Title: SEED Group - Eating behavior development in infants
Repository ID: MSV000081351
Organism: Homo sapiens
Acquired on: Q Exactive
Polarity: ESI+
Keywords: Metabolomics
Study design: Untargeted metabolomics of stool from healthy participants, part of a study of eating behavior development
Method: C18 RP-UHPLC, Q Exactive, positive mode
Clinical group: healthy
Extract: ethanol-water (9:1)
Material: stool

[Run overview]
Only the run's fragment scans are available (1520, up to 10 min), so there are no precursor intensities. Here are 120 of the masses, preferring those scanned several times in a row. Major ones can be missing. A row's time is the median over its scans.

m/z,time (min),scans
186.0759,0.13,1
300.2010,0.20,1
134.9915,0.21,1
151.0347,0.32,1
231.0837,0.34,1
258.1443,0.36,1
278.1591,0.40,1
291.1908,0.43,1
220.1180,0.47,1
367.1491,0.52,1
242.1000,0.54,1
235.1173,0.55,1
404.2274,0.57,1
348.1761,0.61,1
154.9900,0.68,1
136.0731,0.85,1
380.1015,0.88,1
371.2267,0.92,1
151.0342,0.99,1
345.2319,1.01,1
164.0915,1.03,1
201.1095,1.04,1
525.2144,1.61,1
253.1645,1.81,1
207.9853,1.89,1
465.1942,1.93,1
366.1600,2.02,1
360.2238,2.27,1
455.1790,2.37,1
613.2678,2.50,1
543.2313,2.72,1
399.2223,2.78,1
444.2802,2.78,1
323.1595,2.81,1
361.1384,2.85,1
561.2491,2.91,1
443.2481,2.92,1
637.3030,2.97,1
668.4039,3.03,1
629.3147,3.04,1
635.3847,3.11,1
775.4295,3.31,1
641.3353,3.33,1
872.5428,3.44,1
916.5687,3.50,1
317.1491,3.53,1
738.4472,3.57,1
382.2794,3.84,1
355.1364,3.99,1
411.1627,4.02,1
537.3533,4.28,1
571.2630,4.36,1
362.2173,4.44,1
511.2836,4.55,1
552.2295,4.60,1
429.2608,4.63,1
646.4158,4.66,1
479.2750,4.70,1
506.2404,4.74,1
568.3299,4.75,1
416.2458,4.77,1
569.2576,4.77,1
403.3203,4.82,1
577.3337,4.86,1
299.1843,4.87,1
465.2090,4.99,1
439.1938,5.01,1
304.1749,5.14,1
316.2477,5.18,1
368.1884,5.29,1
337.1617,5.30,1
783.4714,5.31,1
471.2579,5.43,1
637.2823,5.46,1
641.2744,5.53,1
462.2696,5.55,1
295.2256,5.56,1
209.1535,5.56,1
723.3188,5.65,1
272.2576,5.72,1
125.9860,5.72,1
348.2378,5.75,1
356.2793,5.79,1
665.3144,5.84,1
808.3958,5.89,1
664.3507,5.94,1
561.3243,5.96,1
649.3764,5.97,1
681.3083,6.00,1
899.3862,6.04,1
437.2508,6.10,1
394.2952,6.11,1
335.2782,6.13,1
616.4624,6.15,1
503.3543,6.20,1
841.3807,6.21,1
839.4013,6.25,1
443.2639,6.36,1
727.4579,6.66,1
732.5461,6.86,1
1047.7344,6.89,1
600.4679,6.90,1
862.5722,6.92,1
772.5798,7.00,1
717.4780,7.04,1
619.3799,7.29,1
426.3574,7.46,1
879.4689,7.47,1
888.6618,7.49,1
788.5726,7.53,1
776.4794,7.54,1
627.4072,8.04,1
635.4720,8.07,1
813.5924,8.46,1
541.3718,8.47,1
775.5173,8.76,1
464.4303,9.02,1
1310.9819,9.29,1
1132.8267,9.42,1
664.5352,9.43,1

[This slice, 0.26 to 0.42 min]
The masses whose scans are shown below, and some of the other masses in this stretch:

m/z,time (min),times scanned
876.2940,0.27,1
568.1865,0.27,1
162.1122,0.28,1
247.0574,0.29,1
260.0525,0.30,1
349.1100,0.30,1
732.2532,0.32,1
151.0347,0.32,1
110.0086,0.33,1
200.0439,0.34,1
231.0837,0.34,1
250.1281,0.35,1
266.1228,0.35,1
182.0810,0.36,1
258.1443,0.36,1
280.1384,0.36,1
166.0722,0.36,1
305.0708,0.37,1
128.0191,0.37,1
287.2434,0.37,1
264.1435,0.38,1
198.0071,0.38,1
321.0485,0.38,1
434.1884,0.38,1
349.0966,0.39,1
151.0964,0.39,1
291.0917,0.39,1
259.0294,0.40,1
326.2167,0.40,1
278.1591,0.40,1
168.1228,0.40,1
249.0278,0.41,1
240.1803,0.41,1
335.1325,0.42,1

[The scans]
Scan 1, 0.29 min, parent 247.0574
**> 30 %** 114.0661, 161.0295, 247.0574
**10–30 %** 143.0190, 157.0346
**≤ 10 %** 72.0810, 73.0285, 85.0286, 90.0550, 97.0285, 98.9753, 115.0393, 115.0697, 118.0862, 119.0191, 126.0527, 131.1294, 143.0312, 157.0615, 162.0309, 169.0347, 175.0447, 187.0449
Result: Ion formula probably C6H16O8P+. This spectrum alone may not be enough to confirm it.

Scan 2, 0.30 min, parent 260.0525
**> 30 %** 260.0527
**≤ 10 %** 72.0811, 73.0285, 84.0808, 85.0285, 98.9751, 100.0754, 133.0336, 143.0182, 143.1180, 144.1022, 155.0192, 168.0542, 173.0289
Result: C8H15KNO6+; most likely C8H15NO6 as [M+K]+. No structure assigned. This ion alone may not settle the call.
Fragment ions: 72.0811 C4H10N+ (loss of C4H5KO6) | 73.0285 C3H5O2+ (loss of C5H10KNO4) | 84.0808 C5H10N+ (loss of C3H5KO6) | 85.0285 C4H5O2+ (loss of C4H10KNO4) | 100.0754 C5H10NO+ (loss of C3H5KO5) | 260.0527 C8H15KNO6+ (precursor)

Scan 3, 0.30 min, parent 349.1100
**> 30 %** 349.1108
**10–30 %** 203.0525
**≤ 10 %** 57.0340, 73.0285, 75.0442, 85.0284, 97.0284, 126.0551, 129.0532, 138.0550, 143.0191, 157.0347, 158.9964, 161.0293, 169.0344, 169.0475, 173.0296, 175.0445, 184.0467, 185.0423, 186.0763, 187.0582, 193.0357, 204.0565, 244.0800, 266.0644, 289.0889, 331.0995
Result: C12H22NaO10+; most likely C12H22O10 as [M+Na]+. No structure assigned.
Fragment ions: 75.0442 C3H7O2+ | 185.0423 C6H10NaO5+ (loss of C6H12O5) | 187.0582 C6H12NaO5+ (loss of C6H10O5) | 203.0525 C6H12NaO6+ (loss of C6H10O4) | 331.0995 C12H20NaO9+ (loss of H2O) | 349.1108 C12H22NaO10+ (precursor)

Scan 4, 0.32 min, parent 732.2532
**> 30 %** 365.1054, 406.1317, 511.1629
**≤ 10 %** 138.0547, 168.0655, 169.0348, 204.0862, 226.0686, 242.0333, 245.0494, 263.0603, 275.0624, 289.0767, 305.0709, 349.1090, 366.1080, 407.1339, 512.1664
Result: Ion formula probably C26H47NNaO21+.
Structure candidates for C26H47NO21 [M+Na]+, most likely first: CC(=O)NC1C(OC2C(CO)OC(OC3C(O)C(CO)OC(OC(C(O)CO)C(O)C(O)CO)C3O)C(O)C2O)OC(CO)C(O)C1O: 0.21 | CC(=O)NC1C(OCC2OC(OC(C(O)CO)C(O)C(O)CO)C(O)C(OC3OC(CO)C(O)C(O)C3O)C2O)OC(CO)C(O)C1O: 0.13 | CC(=O)NC1C(OC2C(O)C(CO)OC(OC3C(CO)OC(OC(C(O)CO)C(O)C(O)CO)C(O)C3O)C2O)OC(CO)C(O)C1O: 0.10 | CC(=O)NC1C(OCC2OC(OCC3OC(OC(C(O)CO)C(O)C(O)CO)C(O)C(O)C3O)C(O)C(O)C2O)OC(CO)C(O)C1O: 0.08 | something else: 0.48
Fragment ions: 138.0547 C7H8NO2+ | 263.0603 C6H15O11+ | 289.0767 C8H17O11+ | 365.1054 C12H22NaO11+ | 406.1317 C14H25NNaO11+ | 511.1629 C18H32NaO15+

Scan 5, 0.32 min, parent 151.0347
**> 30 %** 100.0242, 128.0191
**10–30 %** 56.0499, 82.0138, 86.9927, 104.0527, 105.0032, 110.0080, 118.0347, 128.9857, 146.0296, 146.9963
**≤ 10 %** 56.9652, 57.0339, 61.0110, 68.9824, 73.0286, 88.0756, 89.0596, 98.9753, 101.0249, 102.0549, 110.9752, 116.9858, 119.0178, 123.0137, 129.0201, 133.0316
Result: Reads as magnesium adduct ion (MgC5H7N2O2+).

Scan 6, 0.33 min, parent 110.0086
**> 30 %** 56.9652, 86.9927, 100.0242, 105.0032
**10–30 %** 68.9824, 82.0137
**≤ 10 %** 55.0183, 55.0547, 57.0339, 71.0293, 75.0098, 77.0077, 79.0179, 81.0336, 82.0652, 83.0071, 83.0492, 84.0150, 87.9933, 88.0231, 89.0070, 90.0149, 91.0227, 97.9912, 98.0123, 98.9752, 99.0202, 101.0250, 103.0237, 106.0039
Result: Reads as magnesium adduct ion (MgC3H4NO2+).

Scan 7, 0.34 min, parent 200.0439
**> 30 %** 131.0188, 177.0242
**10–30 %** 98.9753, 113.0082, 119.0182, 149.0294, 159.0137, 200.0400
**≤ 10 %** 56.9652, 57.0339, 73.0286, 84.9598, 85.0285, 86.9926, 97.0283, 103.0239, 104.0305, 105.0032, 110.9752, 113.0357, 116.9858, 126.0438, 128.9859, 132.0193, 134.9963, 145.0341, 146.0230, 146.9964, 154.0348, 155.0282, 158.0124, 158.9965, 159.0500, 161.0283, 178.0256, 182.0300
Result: No confident match or formula.

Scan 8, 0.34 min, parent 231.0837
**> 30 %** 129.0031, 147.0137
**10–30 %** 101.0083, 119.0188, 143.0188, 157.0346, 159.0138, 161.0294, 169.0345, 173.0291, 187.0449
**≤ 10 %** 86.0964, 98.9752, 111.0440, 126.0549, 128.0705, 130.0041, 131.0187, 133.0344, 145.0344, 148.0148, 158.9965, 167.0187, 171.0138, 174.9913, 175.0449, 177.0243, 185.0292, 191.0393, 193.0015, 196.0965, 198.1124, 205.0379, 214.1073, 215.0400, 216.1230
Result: The ion is C8H16NaO6+. This ion alone may not settle the call. Much of the strong signal is not assigned to this ion.

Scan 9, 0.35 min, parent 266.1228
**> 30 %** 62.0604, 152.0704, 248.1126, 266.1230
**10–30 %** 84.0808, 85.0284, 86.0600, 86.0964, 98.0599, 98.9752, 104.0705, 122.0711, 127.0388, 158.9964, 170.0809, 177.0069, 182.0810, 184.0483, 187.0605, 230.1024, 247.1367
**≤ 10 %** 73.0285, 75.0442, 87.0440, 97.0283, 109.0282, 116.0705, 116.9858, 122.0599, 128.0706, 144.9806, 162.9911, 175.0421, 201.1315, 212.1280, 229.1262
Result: C10H20NO7+; most likely C10H19NO7 as [M+H]+. No structure assigned.
Fragment ions: 62.0604 C2H8NO+ | 73.0285 C3H5O2+ (loss of C7H15NO5) | 75.0442 C3H7O2+ (loss of C7H13NO5) | 84.0808 C5H10N+ (loss of C5H10O7) | 85.0284 C4H5O2+ (loss of C6H15NO5) | 86.0600 C4H8NO+ (loss of C6H12O6) | 86.0964 C5H12N+ (loss of C5H8O7) | 87.0440 C4H7O2+ (loss of C6H13NO5) | 97.0283 C5H5O2+ | 98.0599 C5H8NO+ (loss of C5H12O6) | 104.0705 C4H10NO2+ (loss of C6H10O5) | 109.0282 C6H5O2+ | 116.0705 C5H10NO2+ (loss of C5H10O5) | 122.0599 C7H8NO+ | 127.0388 C6H7O3+ | 128.0706 C6H10NO2+ (loss of C4H10O5) | 152.0704 C8H10NO2+ | 170.0809 C8H12NO3+ | 182.0810 C9H12NO3+ | 187.0605 C8H11O5+ | 230.1024 C10H16NO5+ (loss of 2 H2O) | 248.1126 C10H18NO6+ (loss of H2O) | 266.1230 C10H20NO7+ (precursor)

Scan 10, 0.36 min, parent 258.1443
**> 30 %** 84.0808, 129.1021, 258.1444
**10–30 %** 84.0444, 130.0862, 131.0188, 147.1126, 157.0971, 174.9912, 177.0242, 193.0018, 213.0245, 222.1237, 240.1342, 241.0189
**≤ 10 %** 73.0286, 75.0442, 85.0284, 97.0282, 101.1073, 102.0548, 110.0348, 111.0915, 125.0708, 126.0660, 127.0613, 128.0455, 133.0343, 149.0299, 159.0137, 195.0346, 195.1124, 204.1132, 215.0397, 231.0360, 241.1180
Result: C11H20N3O4+; most likely C11H19N3O4 as [M+H]+. No structure assigned. Class: Carboxylic acids and derivatives.
Fragment ions: 75.0442 C3H7O2+ (loss of C8H13N3O2) | 84.0444 C4H6NO+ (loss of C7H14N2O3) | 84.0808 C5H10N+ (loss of C6H10N2O4) | 101.1073 C5H13N2+ (loss of C6H7NO4) | 102.0548 C4H8NO2+ (loss of C7H12N2O2) | 126.0660 C5H8N3O+ (loss of C6H12O3) | 129.1021 C6H13N2O+ (loss of C5H7NO3) | 130.0862 C6H12NO2+ (loss of C5H8N2O2) | 147.1126 C6H15N2O2+ (loss of C5H5NO2) | 157.0971 C7H13N2O2+ (loss of C4H7NO2) | 195.1124 C10H15N2O2+ (loss of CH5NO2) | 222.1237 C11H16N3O2+ (loss of 2 H2O) | 240.1342 C11H18N3O3+ (loss of H2O) | 241.1180 C11H17N2O4+ (loss of NH3) | 258.1444 C11H20N3O4+ (precursor)

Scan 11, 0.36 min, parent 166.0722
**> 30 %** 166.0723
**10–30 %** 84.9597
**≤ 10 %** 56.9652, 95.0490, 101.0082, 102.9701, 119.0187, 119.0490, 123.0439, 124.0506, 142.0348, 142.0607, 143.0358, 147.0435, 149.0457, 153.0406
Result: C6H8N5O+; most likely C6H7N5O as [M+H]+. No structure assigned.

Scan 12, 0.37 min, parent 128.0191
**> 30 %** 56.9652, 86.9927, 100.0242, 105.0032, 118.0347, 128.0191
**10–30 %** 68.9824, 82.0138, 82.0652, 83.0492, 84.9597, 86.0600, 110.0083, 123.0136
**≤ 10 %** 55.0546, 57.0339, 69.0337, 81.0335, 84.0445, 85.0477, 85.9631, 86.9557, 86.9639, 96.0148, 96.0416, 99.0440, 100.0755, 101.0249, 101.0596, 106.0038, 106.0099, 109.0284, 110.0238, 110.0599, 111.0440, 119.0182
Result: Reads as magnesium adduct ion (MgC3H6NO3+).

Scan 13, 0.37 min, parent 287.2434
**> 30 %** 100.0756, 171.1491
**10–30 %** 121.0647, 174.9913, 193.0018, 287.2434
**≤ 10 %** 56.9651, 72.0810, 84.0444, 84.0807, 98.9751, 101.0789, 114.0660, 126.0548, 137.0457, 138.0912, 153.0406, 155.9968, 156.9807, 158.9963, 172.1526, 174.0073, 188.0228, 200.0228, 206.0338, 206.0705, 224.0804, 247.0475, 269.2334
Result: [M+H]+ of C14H30N4O2; best candidate, uncertain: N1,N12-Diacetylspermine, CC(=O)NCCCNCCCCNCCCNC(C)=O.
Structure candidates for C14H30N4O2 [M+H]+, most likely first: N1,N12-Diacetylspermine, CC(=O)NCCCNCCCCNCCCNC(C)=O: 0.61 | something else: 0.39
Fragment ions: 72.0810 C4H10N+ | 100.0756 C5H10NO+ (loss of C9H21N3O) | 121.0647 C8H9O+ | 138.0912 C8H12NO+ | 171.1491 C9H19N2O+ (loss of C5H12N2O) | 269.2334 C14H29N4O+ (loss of H2O) | 287.2434 C14H31N4O2+ (precursor)

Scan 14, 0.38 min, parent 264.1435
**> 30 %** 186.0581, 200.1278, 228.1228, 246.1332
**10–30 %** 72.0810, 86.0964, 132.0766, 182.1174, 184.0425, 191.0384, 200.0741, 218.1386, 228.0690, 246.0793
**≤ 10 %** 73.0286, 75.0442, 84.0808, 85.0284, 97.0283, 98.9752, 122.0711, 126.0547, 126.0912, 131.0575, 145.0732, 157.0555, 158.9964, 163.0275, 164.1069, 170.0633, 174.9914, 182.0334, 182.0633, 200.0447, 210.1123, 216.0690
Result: C11H22NO6+; most likely C11H21NO6 as [M+H]+. No structure assigned. Class: Carboxylic acids and derivatives.
Structure candidates for C11H21NO6 [M+H]+, most likely first: CC(C)CC(NC(C=O)C(O)C(O)CO)C(=O)O (in silico): 0.07 | CC(C)CC(NCC(=O)C(O)C(O)CO)C(=O)O: 0.04 | something else: 0.89
Fragment ions: 72.0810 C4H10N+ (loss of C7H12O6) | 73.0286 C3H5O2+ (loss of C8H17NO4) | 75.0442 C3H7O2+ (loss of C8H15NO4) | 84.0808 C5H10N+ (loss of C6H12O6) | 85.0284 C4H5O2+ (loss of C7H17NO4) | 86.0964 C5H12N+ (loss of C6H10O6) | 97.0283 C5H5O2+ | 126.0547 C6H8NO2+ | 126.0912 C7H12NO+ (loss of C4H10O5) | 164.1069 C10H14NO+ | 182.1174 C10H16NO2+ | 200.1278 C10H18NO3+ (loss of CH2O2 + H2O) | 210.1123 C11H16NO3+ (loss of 3 H2O) | 218.1386 C10H20NO4+ (loss of CH2O2) | 228.1228 C11H18NO4+ (loss of 2 H2O) | 246.1332 C11H20NO5+ (loss of H2O)

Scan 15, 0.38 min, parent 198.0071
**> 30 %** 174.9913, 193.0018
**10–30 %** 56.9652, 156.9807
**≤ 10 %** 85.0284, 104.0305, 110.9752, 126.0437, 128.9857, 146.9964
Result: Reads as calcium adduct ion (CaC6H8NO4+).

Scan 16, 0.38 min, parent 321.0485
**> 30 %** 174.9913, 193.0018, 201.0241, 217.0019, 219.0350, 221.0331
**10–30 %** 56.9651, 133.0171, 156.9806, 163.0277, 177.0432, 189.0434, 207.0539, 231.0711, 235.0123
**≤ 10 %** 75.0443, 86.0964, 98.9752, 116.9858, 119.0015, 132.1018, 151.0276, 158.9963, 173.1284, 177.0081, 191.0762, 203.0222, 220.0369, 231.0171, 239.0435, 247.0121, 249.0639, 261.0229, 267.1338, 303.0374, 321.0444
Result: Precursor loses C6H10O4 to 174.9913. Fragments with one fitting formula: 86.0964 C5H12N+.

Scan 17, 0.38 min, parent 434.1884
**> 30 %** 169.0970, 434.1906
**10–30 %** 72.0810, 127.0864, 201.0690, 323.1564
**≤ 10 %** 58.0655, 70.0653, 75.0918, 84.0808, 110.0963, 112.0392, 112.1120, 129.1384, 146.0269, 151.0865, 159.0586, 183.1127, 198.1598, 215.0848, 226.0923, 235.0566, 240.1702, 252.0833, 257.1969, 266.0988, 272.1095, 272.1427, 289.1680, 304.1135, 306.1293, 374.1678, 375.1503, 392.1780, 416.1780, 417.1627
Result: C17H32N5O4S2+; most likely C17H31N5O4S2 as [M+H]+. No structure assigned. Class: Carboxylic acids and derivatives.
Fragment ions: 58.0655 C3H8N+ | 70.0653 C4H8N+ | 72.0810 C4H10N+ | 75.0918 C3H11N2+ | 84.0808 C5H10N+ | 110.0963 C7H12N+ | 112.0392 C5H6NO2+ | 112.1120 C7H14N+ | 127.0864 C6H11N2O+ | 129.1384 C7H17N2+ | 146.0269 C5H8NO2S+ | 151.0865 C8H11N2O+ | 159.0586 C6H11N2OS+ | 169.0970 C8H13N2O2+ | 183.1127 C9H15N2O2+ | 198.1598 C10H20N3O+ | 226.0923 C8H20NO2S2+ | 240.1702 C12H22N3O2+ (loss of C5H10N2O2S2) | 257.1969 C12H25N4O2+ (loss of C5H7NO2S2) | 266.0988 C9H20N3O2S2+ (loss of C8H12N2O2) | 272.1427 C12H22N3O2S+ (loss of C5H10N2O2S) | 289.1680 C12H25N4O2S+ (loss of C5H7NO2S) | 304.1135 C12H22N3O2S2+ (loss of C5H10N2O2) | 306.1293 C12H24N3O2S2+ (loss of C5H8N2O2) | 323.1564 C12H27N4O2S2+ (loss of C5H5NO2) | 374.1678 C15H28N5O2S2+ (loss of C2H4O2) | 375.1503 C15H27N4O3S2+ (loss of C2H5NO) | 392.1780 C15H30N5O3S2+ (loss of C2H2O) | 416.1780 C17H30N5O3S2+ (loss of H2O) | 417.1627 C17H29N4O4S2+ (loss of NH3) | 434.1906 C17H32N5O4S2+ (precursor)

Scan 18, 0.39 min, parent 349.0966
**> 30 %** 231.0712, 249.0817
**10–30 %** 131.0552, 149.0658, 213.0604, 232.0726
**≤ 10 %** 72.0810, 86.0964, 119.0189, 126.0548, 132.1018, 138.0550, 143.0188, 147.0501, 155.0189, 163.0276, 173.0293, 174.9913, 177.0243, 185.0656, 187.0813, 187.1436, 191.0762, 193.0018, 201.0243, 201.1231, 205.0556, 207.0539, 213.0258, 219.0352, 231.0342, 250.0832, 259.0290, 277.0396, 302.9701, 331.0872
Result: Fragments with one fitting formula: 126.0548 C6H8NO2+, 86.0964 C5H12N+. Candidate ion formulas, none certain: C15H17N4O4S+ 0.19.

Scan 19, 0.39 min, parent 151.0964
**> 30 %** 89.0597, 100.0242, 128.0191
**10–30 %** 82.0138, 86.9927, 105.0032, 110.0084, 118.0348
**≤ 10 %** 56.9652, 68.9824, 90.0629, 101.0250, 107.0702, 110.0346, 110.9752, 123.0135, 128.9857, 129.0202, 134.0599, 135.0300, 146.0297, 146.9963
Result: Likely Triethylene glycol, OCCOCCOCCO (C6H14O4, [M+H]+). Much of the strong signal is not assigned to this ion.

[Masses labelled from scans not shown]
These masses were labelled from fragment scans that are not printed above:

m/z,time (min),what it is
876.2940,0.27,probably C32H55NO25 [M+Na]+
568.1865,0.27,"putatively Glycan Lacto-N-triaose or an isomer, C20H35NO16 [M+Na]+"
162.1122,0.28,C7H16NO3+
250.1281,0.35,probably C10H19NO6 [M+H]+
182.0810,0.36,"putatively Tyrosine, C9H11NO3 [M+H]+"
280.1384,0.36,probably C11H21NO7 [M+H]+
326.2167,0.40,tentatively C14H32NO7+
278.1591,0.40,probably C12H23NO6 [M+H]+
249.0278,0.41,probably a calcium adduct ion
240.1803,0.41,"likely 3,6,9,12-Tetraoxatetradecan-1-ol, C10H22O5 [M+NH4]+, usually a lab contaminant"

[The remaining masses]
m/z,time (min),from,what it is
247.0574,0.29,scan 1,tentatively C6H16O8P+
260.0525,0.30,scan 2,probably C8H15NO6 [M+K]+
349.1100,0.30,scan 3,probably C12H22O10 [M+Na]+
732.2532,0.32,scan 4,tentatively C26H47NNaO21+
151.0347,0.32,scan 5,probably a magnesium adduct ion
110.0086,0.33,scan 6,probably a magnesium adduct ion
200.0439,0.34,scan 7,no label
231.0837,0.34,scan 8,probably C8H16NaO6+ (the spectrum may be mixed)
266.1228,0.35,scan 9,probably C10H19NO7 [M+H]+
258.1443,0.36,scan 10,probably C11H19N3O4 [M+H]+
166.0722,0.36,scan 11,probably C6H7N5O [M+H]+
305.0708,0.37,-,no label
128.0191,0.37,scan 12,probably a magnesium adduct ion
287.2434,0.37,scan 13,"tentatively N1,N12-Diacetylspermine, C14H30N4O2 [M+H]+"
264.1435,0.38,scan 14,probably C11H21NO6 [M+H]+
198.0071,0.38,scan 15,probably a calcium adduct ion
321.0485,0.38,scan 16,no label
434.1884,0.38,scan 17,probably C17H31N5O4S2 [M+H]+
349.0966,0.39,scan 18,no label
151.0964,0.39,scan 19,"likely Triethylene glycol, C6H14O4 [M+H]+ (the spectrum may be mixed), usually a lab contaminant"
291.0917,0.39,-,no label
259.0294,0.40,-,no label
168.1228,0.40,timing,"probably [M+NH4]+ of the molecule that gives 151.0964 (likely Triethylene glycol), usually a lab contaminant"
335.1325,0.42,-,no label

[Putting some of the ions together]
- At 0.39 min, 2 masses probably come from one molecule, likely Triethylene glycol (C6H14O4), usually a lab contaminant: 151.0964 [M+H]+ and 168.1228 [M+NH4]+.